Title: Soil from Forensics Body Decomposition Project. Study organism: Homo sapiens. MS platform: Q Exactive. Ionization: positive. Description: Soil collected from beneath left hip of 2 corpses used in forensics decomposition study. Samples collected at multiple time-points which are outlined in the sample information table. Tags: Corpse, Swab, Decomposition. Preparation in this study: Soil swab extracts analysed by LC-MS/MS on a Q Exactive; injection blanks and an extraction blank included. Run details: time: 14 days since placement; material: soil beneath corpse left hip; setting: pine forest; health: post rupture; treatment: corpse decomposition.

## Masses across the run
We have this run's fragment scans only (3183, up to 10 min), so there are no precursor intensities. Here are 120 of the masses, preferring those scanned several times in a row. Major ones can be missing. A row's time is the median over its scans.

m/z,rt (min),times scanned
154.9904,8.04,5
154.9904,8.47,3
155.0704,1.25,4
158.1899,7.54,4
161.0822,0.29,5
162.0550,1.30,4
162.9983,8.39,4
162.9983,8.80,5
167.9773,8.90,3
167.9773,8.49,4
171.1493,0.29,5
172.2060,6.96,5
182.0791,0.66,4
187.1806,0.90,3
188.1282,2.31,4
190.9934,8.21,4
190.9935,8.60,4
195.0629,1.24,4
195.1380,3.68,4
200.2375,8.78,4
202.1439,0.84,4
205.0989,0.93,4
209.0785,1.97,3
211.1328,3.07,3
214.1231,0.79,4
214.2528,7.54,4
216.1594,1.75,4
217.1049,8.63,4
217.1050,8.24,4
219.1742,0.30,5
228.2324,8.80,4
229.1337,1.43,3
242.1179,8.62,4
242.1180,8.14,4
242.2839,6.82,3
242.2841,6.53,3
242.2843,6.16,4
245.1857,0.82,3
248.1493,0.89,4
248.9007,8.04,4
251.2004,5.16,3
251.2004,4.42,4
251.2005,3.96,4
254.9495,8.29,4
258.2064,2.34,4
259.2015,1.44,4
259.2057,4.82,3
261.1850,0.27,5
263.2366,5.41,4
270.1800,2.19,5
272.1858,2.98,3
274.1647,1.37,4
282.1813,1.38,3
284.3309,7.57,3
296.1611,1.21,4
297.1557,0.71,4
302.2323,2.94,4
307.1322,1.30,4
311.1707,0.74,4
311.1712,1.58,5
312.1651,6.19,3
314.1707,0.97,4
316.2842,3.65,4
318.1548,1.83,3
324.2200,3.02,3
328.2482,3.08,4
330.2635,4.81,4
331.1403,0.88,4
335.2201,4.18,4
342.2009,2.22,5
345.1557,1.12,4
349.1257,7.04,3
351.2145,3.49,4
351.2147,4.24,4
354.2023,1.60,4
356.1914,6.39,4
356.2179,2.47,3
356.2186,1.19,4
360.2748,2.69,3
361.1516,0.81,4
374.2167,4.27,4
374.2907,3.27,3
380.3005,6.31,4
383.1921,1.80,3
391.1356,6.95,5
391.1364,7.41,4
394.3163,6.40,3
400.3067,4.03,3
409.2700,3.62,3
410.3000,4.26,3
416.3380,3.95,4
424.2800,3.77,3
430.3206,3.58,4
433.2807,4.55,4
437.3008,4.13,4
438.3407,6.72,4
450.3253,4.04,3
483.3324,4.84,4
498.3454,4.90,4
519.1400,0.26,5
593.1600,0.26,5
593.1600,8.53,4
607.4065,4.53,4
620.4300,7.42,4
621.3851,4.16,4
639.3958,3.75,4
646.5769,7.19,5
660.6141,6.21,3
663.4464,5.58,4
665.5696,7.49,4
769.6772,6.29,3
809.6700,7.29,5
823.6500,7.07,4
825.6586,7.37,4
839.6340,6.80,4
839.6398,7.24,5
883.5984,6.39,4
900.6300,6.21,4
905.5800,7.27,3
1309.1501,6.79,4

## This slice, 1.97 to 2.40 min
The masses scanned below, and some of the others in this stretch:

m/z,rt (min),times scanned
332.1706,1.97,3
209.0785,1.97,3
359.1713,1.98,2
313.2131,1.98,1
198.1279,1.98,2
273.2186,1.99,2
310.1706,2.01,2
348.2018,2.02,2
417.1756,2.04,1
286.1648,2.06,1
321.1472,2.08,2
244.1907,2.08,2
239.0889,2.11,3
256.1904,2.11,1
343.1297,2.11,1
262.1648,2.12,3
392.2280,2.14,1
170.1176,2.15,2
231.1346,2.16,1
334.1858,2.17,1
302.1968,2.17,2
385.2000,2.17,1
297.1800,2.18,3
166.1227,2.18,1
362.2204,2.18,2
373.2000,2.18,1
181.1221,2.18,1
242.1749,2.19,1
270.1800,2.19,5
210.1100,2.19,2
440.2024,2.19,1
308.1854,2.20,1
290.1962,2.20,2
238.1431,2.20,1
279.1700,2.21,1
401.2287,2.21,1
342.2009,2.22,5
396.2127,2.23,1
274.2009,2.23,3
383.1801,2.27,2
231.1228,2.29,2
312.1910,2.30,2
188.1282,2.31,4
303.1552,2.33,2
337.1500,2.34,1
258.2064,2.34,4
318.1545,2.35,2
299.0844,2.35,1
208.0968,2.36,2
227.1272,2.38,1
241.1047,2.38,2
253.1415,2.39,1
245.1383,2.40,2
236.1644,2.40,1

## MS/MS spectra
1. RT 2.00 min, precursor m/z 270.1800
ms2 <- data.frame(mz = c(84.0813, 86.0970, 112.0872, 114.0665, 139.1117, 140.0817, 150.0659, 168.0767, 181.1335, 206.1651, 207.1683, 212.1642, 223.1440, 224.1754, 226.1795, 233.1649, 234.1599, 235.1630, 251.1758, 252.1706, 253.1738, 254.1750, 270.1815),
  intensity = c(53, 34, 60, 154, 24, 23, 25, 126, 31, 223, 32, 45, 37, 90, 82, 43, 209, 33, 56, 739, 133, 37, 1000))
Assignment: Ion C13H24N3O3+, likely [M+H]+ of C13H23N3O3; structure open. (p = 0.94).
Assigned peaks:
  m/z 270.1815 C13H24N3O3+ precursor
  m/z 252.1706 C13H22N3O2+
  m/z 234.1599 C13H20N3O+
  m/z 224.1754 C12H22N3O+
  m/z 223.1440 C12H19N2O2+
  m/z 212.1642 C12H22NO2+
  m/z 206.1651 C12H20N3+
  m/z 181.1335 C10H17N2O+
  m/z 168.0767 C7H10N3O2+
  m/z 114.0665 C4H8N3O+
  m/z 112.0872 C5H10N3+
  m/z 86.0970 C5H12N+
  m/z 84.0813 C5H10N+

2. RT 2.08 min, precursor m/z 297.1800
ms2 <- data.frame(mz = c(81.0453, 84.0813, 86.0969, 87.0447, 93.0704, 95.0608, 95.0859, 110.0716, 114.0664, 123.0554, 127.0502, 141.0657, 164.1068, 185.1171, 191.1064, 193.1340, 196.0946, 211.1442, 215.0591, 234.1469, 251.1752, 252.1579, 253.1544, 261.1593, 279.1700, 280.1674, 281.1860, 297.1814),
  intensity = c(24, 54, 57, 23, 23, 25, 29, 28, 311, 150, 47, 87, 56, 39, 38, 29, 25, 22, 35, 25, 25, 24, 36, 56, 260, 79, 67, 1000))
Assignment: Ion formula C15H25N2O4+; adduct and structure open. This scan alone may not settle the call. (p = 0.94).
Assigned peaks:
  m/z 297.1814 C15H25N2O4+ precursor
  m/z 279.1700 C15H23N2O3+
  m/z 261.1593 C15H21N2O2+
  m/z 253.1544 C13H21N2O3+
  m/z 251.1752 C14H23N2O2+
  m/z 211.1442 C11H19N2O2+
  m/z 193.1340 C11H17N2O+
  m/z 191.1064 C12H15O2+
  m/z 185.1171 C10H17O3+
  m/z 164.1068 C10H14NO+
  m/z 141.0657 C6H9N2O2+
  m/z 127.0502 C5H7N2O2+
  m/z 123.0554 C6H7N2O+
  m/z 95.0859 C7H11+
  m/z 95.0608 C5H7N2+
  m/z 93.0704 C7H9+
  m/z 87.0447 C4H7O2+
  m/z 86.0969 C5H12N+
  m/z 84.0813 C5H10N+
  m/z 81.0453 C4H5N2+

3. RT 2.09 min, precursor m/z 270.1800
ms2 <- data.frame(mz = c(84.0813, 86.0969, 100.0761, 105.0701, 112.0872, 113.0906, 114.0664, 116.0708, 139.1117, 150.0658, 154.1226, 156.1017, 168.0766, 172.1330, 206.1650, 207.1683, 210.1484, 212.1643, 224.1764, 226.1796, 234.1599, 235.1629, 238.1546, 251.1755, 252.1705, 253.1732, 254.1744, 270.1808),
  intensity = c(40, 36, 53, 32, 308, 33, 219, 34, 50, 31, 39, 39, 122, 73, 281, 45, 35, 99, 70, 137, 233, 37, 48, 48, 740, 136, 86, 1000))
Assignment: Ion C13H24N3O3+, likely [M+H]+ of C13H23N3O3; structure open. (p = 0.92).
Assigned peaks:
  m/z 270.1808 C13H24N3O3+ precursor
  m/z 252.1705 C13H22N3O2+
  m/z 238.1546 C12H20N3O2+
  m/z 234.1599 C13H20N3O+
  m/z 224.1764 C12H22N3O+
  m/z 212.1643 C12H22NO2+
  m/z 210.1484 C12H20NO2+
  m/z 206.1650 C12H20N3+
  m/z 172.1330 C9H18NO2+
  m/z 168.0766 C7H10N3O2+
  m/z 156.1017 C8H14NO2+
  m/z 154.1226 C9H16NO+
  m/z 139.1117 C9H15O+
  m/z 114.0664 C4H8N3O+
  m/z 112.0872 C5H10N3+
  m/z 105.0701 C8H9+
  m/z 100.0761 C5H10NO+
  m/z 86.0969 C5H12N+
  m/z 84.0813 C5H10N+

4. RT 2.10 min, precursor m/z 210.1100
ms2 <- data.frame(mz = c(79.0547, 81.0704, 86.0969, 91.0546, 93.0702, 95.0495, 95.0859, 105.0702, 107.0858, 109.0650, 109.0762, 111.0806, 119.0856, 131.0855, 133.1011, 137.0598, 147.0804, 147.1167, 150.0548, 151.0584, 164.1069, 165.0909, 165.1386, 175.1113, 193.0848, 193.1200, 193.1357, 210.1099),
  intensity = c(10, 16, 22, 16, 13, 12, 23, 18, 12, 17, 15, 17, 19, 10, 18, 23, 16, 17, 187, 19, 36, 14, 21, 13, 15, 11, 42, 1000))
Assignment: Ion formula C9H17NNaO3+; adduct and structure open. This ion alone may not settle the call.

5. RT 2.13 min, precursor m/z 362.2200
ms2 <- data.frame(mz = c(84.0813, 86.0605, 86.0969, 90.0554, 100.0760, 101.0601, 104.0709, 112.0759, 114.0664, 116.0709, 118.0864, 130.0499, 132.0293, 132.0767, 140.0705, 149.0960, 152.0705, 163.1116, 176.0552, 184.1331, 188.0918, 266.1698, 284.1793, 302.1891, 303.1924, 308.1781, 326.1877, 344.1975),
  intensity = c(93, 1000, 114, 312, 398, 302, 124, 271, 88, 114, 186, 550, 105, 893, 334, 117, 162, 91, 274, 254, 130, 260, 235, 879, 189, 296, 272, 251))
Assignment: Low-mass fragments fit 149.0960 C10H13O+, 140.0705 C7H10NO2+, 130.0499 C5H8NO3+, 118.0864 C5H12NO2+, 116.0709 C5H10NO2+, 114.0664 C4H8N3O+, 112.0759 C6H10NO+, 104.0709 C4H10NO2+, 101.0601 C5H9O2+, 100.0760 C5H10NO+, 90.0554 C3H8NO2+, 86.0969 C5H12N+, 86.0605 C4H8NO+, 84.0813 C5H10N+. Formula: undetermined. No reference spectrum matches.

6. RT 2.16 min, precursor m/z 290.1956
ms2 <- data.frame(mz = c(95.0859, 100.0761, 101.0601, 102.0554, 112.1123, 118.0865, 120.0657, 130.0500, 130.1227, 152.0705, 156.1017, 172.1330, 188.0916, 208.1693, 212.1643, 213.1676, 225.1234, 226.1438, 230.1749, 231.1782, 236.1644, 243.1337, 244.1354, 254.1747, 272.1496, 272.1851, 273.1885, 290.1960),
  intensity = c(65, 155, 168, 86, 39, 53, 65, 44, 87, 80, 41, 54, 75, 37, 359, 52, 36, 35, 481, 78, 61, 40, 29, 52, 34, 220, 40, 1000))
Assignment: Ion C14H28NO5+, likely [M+H]+ of C14H27NO5; structure open. (p = 0.92).
Assigned peaks:
  m/z 290.1960 C14H28NO5+ precursor
  m/z 272.1851 C14H26NO4+
  m/z 254.1747 C14H24NO3+
  m/z 236.1644 C14H22NO2+
  m/z 230.1749 C12H24NO3+
  m/z 226.1438 C12H20NO3+
  m/z 212.1643 C12H22NO2+
  m/z 208.1693 C13H22NO+
  m/z 188.0916 C8H14NO4+
  m/z 172.1330 C9H18NO2+
  m/z 156.1017 C8H14NO2+
  m/z 152.0705 C8H10NO2+
  m/z 130.1227 C7H16NO+
  m/z 130.0500 C5H8NO3+
  m/z 120.0657 C4H10NO3+
  m/z 118.0865 C5H12NO2+
  m/z 112.1123 C7H14N+
  m/z 102.0554 C4H8NO2+
  m/z 101.0601 C5H9O2+
  m/z 100.0761 C5H10NO+
  m/z 95.0859 C7H11+

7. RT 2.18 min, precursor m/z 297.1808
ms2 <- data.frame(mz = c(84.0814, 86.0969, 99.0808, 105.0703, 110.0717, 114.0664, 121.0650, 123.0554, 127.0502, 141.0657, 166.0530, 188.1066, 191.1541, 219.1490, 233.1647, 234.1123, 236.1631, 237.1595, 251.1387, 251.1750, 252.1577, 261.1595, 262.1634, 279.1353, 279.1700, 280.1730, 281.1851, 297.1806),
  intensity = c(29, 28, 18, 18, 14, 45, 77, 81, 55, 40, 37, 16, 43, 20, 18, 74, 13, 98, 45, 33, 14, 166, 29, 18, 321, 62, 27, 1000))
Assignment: Ion formula C15H25N2O4+; adduct and structure open. (p = 0.99).
Assigned peaks:
  m/z 297.1806 C15H25N2O4+ precursor
  m/z 279.1700 C15H23N2O3+
  m/z 261.1595 C15H21N2O2+
  m/z 251.1750 C14H23N2O2+
  m/z 251.1387 C13H19N2O3+
  m/z 237.1595 C13H21N2O2+
  m/z 234.1123 C13H16NO3+
  m/z 233.1647 C14H21N2O+
  m/z 219.1490 C13H19N2O+
  m/z 191.1541 C12H19N2+
  m/z 188.1066 C12H14NO+
  m/z 141.0657 C6H9N2O2+
  m/z 127.0502 C5H7N2O2+
  m/z 123.0554 C6H7N2O+
  m/z 121.0650 C8H9O+
  m/z 105.0703 C8H9+
  m/z 99.0808 C6H11O+
  m/z 86.0969 C5H12N+
  m/z 84.0814 C5H10N+

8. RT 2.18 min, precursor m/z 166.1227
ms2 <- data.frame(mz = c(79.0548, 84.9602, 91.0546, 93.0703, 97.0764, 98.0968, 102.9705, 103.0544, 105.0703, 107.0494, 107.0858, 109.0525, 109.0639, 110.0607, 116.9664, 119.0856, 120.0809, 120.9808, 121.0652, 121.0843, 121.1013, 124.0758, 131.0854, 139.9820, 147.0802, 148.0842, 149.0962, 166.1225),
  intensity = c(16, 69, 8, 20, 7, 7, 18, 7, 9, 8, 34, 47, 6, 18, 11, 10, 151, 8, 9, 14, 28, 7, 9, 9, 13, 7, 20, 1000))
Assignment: Ion formula C10H16NO+; adduct and structure open. (p = 0.98).
Assigned peaks:
  m/z 166.1225 C10H16NO+ precursor
  m/z 149.0962 C10H13O+
  m/z 131.0854 C10H11+
  m/z 124.0758 C7H10NO+
  m/z 121.0652 C8H9O+
  m/z 120.0809 C8H10N+
  m/z 119.0856 C9H11+
  m/z 110.0607 C6H8NO+
  m/z 109.0525 C6H7NO+•
  m/z 107.0858 C8H11+
  m/z 107.0494 C7H7O+
  m/z 105.0703 C8H9+
  m/z 103.0544 C8H7+
  m/z 98.0968 C6H12N+
  m/z 93.0703 C7H9+
  m/z 91.0546 C7H7+
  m/z 79.0548 C6H7+

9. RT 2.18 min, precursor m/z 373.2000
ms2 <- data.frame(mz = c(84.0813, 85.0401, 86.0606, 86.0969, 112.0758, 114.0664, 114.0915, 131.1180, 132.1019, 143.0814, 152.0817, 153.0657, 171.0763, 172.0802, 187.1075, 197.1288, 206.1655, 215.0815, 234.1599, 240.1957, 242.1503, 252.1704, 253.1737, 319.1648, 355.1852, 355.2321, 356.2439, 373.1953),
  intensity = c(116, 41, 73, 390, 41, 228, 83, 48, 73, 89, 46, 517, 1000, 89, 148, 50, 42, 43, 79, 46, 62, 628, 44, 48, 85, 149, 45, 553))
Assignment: Low-mass fragments fit 171.0763 C7H11N2O3+, 143.0814 C6H11N2O2+, 132.1019 C6H14NO2+, 114.0915 C6H12NO+, 114.0664 C4H8N3O+, 86.0969 C5H12N+, 86.0606 C4H8NO+, 84.0813 C5H10N+. Formula: undetermined. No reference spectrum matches.

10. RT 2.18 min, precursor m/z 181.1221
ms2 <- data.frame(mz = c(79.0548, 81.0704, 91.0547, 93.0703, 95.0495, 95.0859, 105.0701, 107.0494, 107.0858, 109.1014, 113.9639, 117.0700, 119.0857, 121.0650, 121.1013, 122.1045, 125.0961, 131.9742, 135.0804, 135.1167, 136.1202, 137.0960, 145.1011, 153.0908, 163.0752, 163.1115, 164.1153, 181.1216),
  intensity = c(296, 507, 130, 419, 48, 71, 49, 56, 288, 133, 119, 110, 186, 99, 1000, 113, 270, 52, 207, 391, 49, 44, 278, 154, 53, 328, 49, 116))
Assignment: Ion C11H17O2+, likely [M+H]+ of C11H16O2; structure open. (p = 0.81).
Assigned peaks:
  m/z 181.1216 C11H17O2+ precursor
  m/z 163.1115 C11H15O+
  m/z 153.0908 C9H13O2+
  m/z 145.1011 C11H13+
  m/z 137.0960 C9H13O+
  m/z 135.1167 C10H15+
  m/z 135.0804 C9H11O+
  m/z 121.0650 C8H9O+
  m/z 119.0857 C9H11+
  m/z 117.0700 C9H9+
  m/z 109.1014 C8H13+
  m/z 107.0858 C8H11+
  m/z 107.0494 C7H7O+
  m/z 105.0701 C8H9+
  m/z 95.0859 C7H11+
  m/z 95.0495 C6H7O+
  m/z 93.0703 C7H9+
  m/z 91.0547 C7H7+
  m/z 81.0704 C6H9+
  m/z 79.0548 C6H7+

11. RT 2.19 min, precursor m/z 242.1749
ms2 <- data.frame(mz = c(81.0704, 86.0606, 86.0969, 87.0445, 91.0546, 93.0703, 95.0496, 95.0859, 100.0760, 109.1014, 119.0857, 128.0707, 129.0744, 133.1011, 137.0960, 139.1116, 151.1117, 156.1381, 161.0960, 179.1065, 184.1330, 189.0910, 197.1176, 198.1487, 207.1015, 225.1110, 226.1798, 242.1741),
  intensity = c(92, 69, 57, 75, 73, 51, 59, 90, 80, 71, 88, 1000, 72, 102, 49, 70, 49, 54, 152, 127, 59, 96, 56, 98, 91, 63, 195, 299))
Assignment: Ion formula C13H24NO3+; adduct and structure open. (p = 0.96).
Assigned peaks:
  m/z 242.1741 C13H24NO3+ precursor
  m/z 198.1487 C11H20NO2+
  m/z 197.1176 C11H17O3+
  m/z 184.1330 C10H18NO2+
  m/z 179.1065 C11H15O2+
  m/z 161.0960 C11H13O+
  m/z 156.1381 C9H18NO+
  m/z 151.1117 C10H15O+
  m/z 139.1116 C9H15O+
  m/z 137.0960 C9H13O+
  m/z 128.0707 C6H10NO2+
  m/z 119.0857 C9H11+
  m/z 109.1014 C8H13+
  m/z 100.0760 C5H10NO+
  m/z 95.0859 C7H11+
  m/z 95.0496 C6H7O+
  m/z 93.0703 C7H9+
  m/z 91.0546 C7H7+
  m/z 87.0445 C4H7O2+
  m/z 86.0969 C5H12N+
  m/z 86.0606 C4H8NO+
  m/z 81.0704 C6H9+

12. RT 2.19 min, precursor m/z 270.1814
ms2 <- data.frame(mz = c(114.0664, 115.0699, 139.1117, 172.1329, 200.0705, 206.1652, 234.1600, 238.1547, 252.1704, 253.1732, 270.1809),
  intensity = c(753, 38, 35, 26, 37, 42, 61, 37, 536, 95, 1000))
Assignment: Ion C13H24N3O3+, likely [M+H]+ of C13H23N3O3; structure open. (p = 0.77).
Assigned peaks:
  m/z 270.1809 C13H24N3O3+ precursor
  m/z 252.1704 C13H22N3O2+
  m/z 238.1547 C12H20N3O2+
  m/z 234.1600 C13H20N3O+
  m/z 206.1652 C12H20N3+
  m/z 139.1117 C9H15O+
  m/z 114.0664 C4H8N3O+

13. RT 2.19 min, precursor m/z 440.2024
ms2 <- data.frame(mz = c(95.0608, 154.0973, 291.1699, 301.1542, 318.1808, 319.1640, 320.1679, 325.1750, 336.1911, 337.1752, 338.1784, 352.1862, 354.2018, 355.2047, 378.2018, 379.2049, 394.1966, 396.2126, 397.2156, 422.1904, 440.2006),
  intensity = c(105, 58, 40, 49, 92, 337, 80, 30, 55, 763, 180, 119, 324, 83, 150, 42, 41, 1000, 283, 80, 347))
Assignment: Mass differences fit CO2 to 396.2126, C3H2O3 to 354.2018. Low-mass fragments fit 154.0973 C7H12N3O+, 95.0608 C5H7N2+. Formula: undetermined. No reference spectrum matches.

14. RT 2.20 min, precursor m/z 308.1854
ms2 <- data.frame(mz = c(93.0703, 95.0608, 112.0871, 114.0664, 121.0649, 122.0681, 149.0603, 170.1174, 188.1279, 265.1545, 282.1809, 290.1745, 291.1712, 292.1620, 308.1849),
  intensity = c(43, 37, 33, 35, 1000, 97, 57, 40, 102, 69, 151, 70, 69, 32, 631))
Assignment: Ion C17H26NO4+, likely [M+H]+ of C17H25NO4; structure open. (p = 0.89).
Assigned peaks:
  m/z 308.1849 C17H26NO4+ precursor
  m/z 290.1745 C17H24NO3+
  m/z 188.1279 C9H18NO3+
  m/z 170.1174 C9H16NO2+
  m/z 149.0603 C9H9O2+
  m/z 121.0649 C8H9O+
  m/z 93.0703 C7H9+

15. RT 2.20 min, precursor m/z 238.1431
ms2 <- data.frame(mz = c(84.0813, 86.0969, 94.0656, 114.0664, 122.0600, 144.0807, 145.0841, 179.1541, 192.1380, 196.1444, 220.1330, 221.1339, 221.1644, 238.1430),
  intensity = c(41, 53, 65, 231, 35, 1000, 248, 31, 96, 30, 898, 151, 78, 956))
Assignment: Ion C13H20NO3+, likely [M+H]+ of C13H19NO3; structure open. (p = 0.87).
Assigned peaks:
  m/z 238.1430 C13H20NO3+ precursor
  m/z 220.1330 C13H18NO2+
  m/z 192.1380 C12H18NO+
  m/z 144.0807 C10H10N+
  m/z 94.0656 C6H8N+
  m/z 86.0969 C5H12N+
  m/z 84.0813 C5H10N+

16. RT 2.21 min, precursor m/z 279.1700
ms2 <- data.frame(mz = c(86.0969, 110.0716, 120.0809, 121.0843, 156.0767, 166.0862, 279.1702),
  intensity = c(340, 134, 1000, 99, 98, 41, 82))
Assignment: Ion formula C15H23N2O3+; adduct and structure open. (p = 1.00).
Assigned peaks:
  m/z 279.1702 C15H23N2O3+ precursor
  m/z 166.0862 C9H12NO2+
  m/z 120.0809 C8H10N+
  m/z 86.0969 C5H12N+

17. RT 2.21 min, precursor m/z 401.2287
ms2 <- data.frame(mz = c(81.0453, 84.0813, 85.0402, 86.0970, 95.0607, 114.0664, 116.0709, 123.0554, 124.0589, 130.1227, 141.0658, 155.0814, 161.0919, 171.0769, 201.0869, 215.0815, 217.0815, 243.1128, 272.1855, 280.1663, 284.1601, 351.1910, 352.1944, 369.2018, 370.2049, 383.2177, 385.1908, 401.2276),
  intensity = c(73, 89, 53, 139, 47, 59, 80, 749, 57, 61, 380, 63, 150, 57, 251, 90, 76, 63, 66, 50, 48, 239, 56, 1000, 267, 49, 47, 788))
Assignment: Ion formula probably C19H33N2O7+. This ion alone may not settle the call. (p = 0.87).
Assigned peaks:
  m/z 401.2276 C19H33N2O7+ precursor
  m/z 383.2177 C19H31N2O6+
  m/z 369.2018 C18H29N2O6+
  m/z 351.1910 C18H27N2O5+
  m/z 272.1855 C14H26NO4+
  m/z 217.0815 C8H13N2O5+
  m/z 215.0815 C12H11N2O2+
  m/z 201.0869 C8H13N2O4+
  m/z 171.0769 C7H11N2O3+
  m/z 161.0919 C6H13N2O3+
  m/z 155.0814 C7H11N2O2+
  m/z 141.0658 C6H9N2O2+
  m/z 130.1227 C7H16NO+
  m/z 123.0554 C6H7N2O+
  m/z 116.0709 C5H10NO2+
  m/z 95.0607 C5H7N2+
  m/z 86.0970 C5H12N+
  m/z 85.0402 C3H5N2O+
  m/z 84.0813 C5H10N+
  m/z 81.0453 C4H5N2+

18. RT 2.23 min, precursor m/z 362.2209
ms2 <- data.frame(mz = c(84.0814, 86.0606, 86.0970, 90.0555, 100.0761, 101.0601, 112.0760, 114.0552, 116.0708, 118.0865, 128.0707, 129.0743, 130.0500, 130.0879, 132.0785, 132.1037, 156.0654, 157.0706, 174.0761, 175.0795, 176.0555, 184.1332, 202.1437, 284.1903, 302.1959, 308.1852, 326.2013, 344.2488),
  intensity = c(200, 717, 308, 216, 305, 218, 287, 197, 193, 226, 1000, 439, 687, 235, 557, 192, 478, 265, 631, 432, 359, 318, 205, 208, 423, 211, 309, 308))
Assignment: Mass differences fit 2 H2O to 326.2013. Low-mass fragments fit 130.0500 C5H8NO3+, 128.0707 C6H10NO2+, 118.0865 C5H12NO2+, 116.0708 C5H10NO2+, 114.0552 C5H8NO2+, 112.0760 C6H10NO+, 101.0601 C5H9O2+, 100.0761 C5H10NO+, 90.0555 C3H8NO2+, 86.0970 C5H12N+, 86.0606 C4H8NO+, 84.0814 C5H10N+. Formula: undetermined. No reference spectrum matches.

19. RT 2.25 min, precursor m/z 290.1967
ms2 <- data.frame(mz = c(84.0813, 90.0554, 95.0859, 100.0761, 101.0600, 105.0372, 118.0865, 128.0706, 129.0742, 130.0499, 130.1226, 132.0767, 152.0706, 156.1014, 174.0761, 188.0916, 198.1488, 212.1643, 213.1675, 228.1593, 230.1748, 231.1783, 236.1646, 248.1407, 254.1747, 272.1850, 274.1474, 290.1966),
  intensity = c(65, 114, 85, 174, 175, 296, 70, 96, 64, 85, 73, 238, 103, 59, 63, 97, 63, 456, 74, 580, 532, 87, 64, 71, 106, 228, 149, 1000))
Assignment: Ion C14H28NO5+, likely [M+H]+ of C14H27NO5; structure open. (p = 0.93).
Assigned peaks:
  m/z 290.1966 C14H28NO5+ precursor
  m/z 272.1850 C14H26NO4+
  m/z 254.1747 C14H24NO3+
  m/z 236.1646 C14H22NO2+
  m/z 230.1748 C12H24NO3+
  m/z 228.1593 C12H22NO3+
  m/z 212.1643 C12H22NO2+
  m/z 198.1488 C11H20NO2+
  m/z 188.0916 C8H14NO4+
  m/z 174.0761 C7H12NO4+
  m/z 156.1014 C8H14NO2+
  m/z 152.0706 C8H10NO2+
  m/z 130.1226 C7H16NO+
  m/z 130.0499 C5H8NO3+
  m/z 128.0706 C6H10NO2+
  m/z 118.0865 C5H12NO2+
  m/z 101.0600 C5H9O2+
  m/z 100.0761 C5H10NO+
  m/z 95.0859 C7H11+
  m/z 90.0554 C3H8NO2+
  m/z 84.0813 C5H10N+

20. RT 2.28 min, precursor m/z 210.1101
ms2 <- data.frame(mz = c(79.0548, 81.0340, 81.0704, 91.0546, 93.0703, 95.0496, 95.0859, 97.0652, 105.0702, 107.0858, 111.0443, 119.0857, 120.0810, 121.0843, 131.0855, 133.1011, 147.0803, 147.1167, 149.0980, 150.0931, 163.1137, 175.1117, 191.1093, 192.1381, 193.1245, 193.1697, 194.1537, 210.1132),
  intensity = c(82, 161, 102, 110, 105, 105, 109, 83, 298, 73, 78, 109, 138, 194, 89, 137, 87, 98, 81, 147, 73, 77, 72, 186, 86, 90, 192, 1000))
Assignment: Low-mass fragments fit 97.0652 C6H9O+, 95.0859 C7H11+, 81.0704 C6H9+. Formula: undetermined. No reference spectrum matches.

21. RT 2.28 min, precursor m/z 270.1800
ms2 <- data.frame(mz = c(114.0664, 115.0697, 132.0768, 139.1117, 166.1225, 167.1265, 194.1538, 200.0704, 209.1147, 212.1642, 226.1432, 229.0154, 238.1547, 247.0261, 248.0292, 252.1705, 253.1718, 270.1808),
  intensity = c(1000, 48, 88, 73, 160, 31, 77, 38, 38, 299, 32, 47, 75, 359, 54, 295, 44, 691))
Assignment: Ion formula probably C13H24N3O3+. This scan alone may not settle the call. (p = 0.54).
Assigned peaks:
  m/z 270.1808 C13H24N3O3+ precursor
  m/z 252.1705 C13H22N3O2+
  m/z 238.1547 C12H20N3O2+
  m/z 212.1642 C12H22NO2+
  m/z 194.1538 C12H20NO+
  m/z 166.1225 C10H16NO+
  m/z 139.1117 C9H15O+
  m/z 132.0768 C4H10N3O2+
  m/z 114.0664 C4H8N3O+

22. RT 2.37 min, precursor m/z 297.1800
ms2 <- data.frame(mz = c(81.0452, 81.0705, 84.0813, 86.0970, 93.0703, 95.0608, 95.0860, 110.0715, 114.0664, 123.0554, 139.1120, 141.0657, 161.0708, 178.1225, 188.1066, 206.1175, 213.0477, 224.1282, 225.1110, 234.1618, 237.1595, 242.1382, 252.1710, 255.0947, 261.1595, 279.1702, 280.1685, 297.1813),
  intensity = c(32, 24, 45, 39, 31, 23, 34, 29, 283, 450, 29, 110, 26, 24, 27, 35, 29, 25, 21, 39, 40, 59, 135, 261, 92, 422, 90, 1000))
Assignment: Ion formula C15H25N2O4+; adduct and structure open. (p = 0.99).
Assigned peaks:
  m/z 297.1813 C15H25N2O4+ precursor
  m/z 279.1702 C15H23N2O3+
  m/z 261.1595 C15H21N2O2+
  m/z 242.1382 C12H20NO4+
  m/z 237.1595 C13H21N2O2+
  m/z 224.1282 C12H18NO3+
  m/z 206.1175 C12H16NO2+
  m/z 188.1066 C12H14NO+
  m/z 178.1225 C11H16NO+
  m/z 161.0708 C9H9N2O+
  m/z 141.0657 C6H9N2O2+
  m/z 139.1120 C9H15O+
  m/z 123.0554 C6H7N2O+
  m/z 95.0860 C7H11+
  m/z 95.0608 C5H7N2+
  m/z 93.0703 C7H9+
  m/z 86.0970 C5H12N+
  m/z 84.0813 C5H10N+
  m/z 81.0705 C6H9+
  m/z 81.0452 C4H5N2+

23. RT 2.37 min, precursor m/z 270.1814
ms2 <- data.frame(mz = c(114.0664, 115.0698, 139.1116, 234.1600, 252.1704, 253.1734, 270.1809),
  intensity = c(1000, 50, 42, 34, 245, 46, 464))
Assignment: Ion C13H24N3O3+, likely [M+H]+ of C13H23N3O3; structure open. (p = 0.79).
Assigned peaks:
  m/z 270.1809 C13H24N3O3+ precursor
  m/z 252.1704 C13H22N3O2+
  m/z 139.1116 C9H15O+
  m/z 114.0664 C4H8N3O+

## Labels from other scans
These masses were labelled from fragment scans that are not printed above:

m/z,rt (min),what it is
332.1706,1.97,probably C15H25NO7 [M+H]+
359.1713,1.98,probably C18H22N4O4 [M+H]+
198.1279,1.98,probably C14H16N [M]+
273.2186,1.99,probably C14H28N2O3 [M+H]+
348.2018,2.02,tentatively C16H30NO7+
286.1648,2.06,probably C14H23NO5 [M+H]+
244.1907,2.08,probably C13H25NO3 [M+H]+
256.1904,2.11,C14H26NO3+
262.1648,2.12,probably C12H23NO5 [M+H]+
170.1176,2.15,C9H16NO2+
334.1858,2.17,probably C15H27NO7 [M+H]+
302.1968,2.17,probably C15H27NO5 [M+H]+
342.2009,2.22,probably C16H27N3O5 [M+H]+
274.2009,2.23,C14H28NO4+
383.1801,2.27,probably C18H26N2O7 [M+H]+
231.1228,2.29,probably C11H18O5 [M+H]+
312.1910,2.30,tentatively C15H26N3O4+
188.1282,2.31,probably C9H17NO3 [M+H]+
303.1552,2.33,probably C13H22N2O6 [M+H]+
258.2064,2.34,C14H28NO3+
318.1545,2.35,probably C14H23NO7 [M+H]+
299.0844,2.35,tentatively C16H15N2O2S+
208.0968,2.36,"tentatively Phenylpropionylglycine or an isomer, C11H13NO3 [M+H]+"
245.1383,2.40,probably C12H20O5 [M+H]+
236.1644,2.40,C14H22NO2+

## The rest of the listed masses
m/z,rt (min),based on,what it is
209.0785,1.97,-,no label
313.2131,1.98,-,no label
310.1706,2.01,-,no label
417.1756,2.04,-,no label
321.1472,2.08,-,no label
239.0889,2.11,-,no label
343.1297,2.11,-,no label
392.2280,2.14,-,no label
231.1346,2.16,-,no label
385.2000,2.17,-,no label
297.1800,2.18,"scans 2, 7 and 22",probably C15H25N2O4+
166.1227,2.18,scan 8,C10H16NO+
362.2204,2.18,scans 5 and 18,no label
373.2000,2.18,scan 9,no label
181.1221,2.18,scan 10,probably C11H16O2 [M+H]+
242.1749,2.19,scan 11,C13H24NO3+
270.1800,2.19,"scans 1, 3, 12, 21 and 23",probably C13H23N3O3 [M+H]+
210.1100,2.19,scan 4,probably C9H17NNaO3+
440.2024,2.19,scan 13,no label
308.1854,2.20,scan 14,probably C17H25NO4 [M+H]+
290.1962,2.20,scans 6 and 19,probably C14H27NO5 [M+H]+
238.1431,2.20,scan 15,probably C13H19NO3 [M+H]+
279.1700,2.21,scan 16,C15H23N2O3+
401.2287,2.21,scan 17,tentatively C19H33N2O7+
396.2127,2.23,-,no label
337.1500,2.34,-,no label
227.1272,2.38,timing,probably [M+H-H2O]+ of the molecule that gives 245.1383 (C12H20O5)
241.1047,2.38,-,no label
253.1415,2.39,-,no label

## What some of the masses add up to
- At 2.40 min, 2 masses probably come from one molecule, C12H20O5: 245.1383 [M+H]+ and 227.1272 [M+H-H2O]+.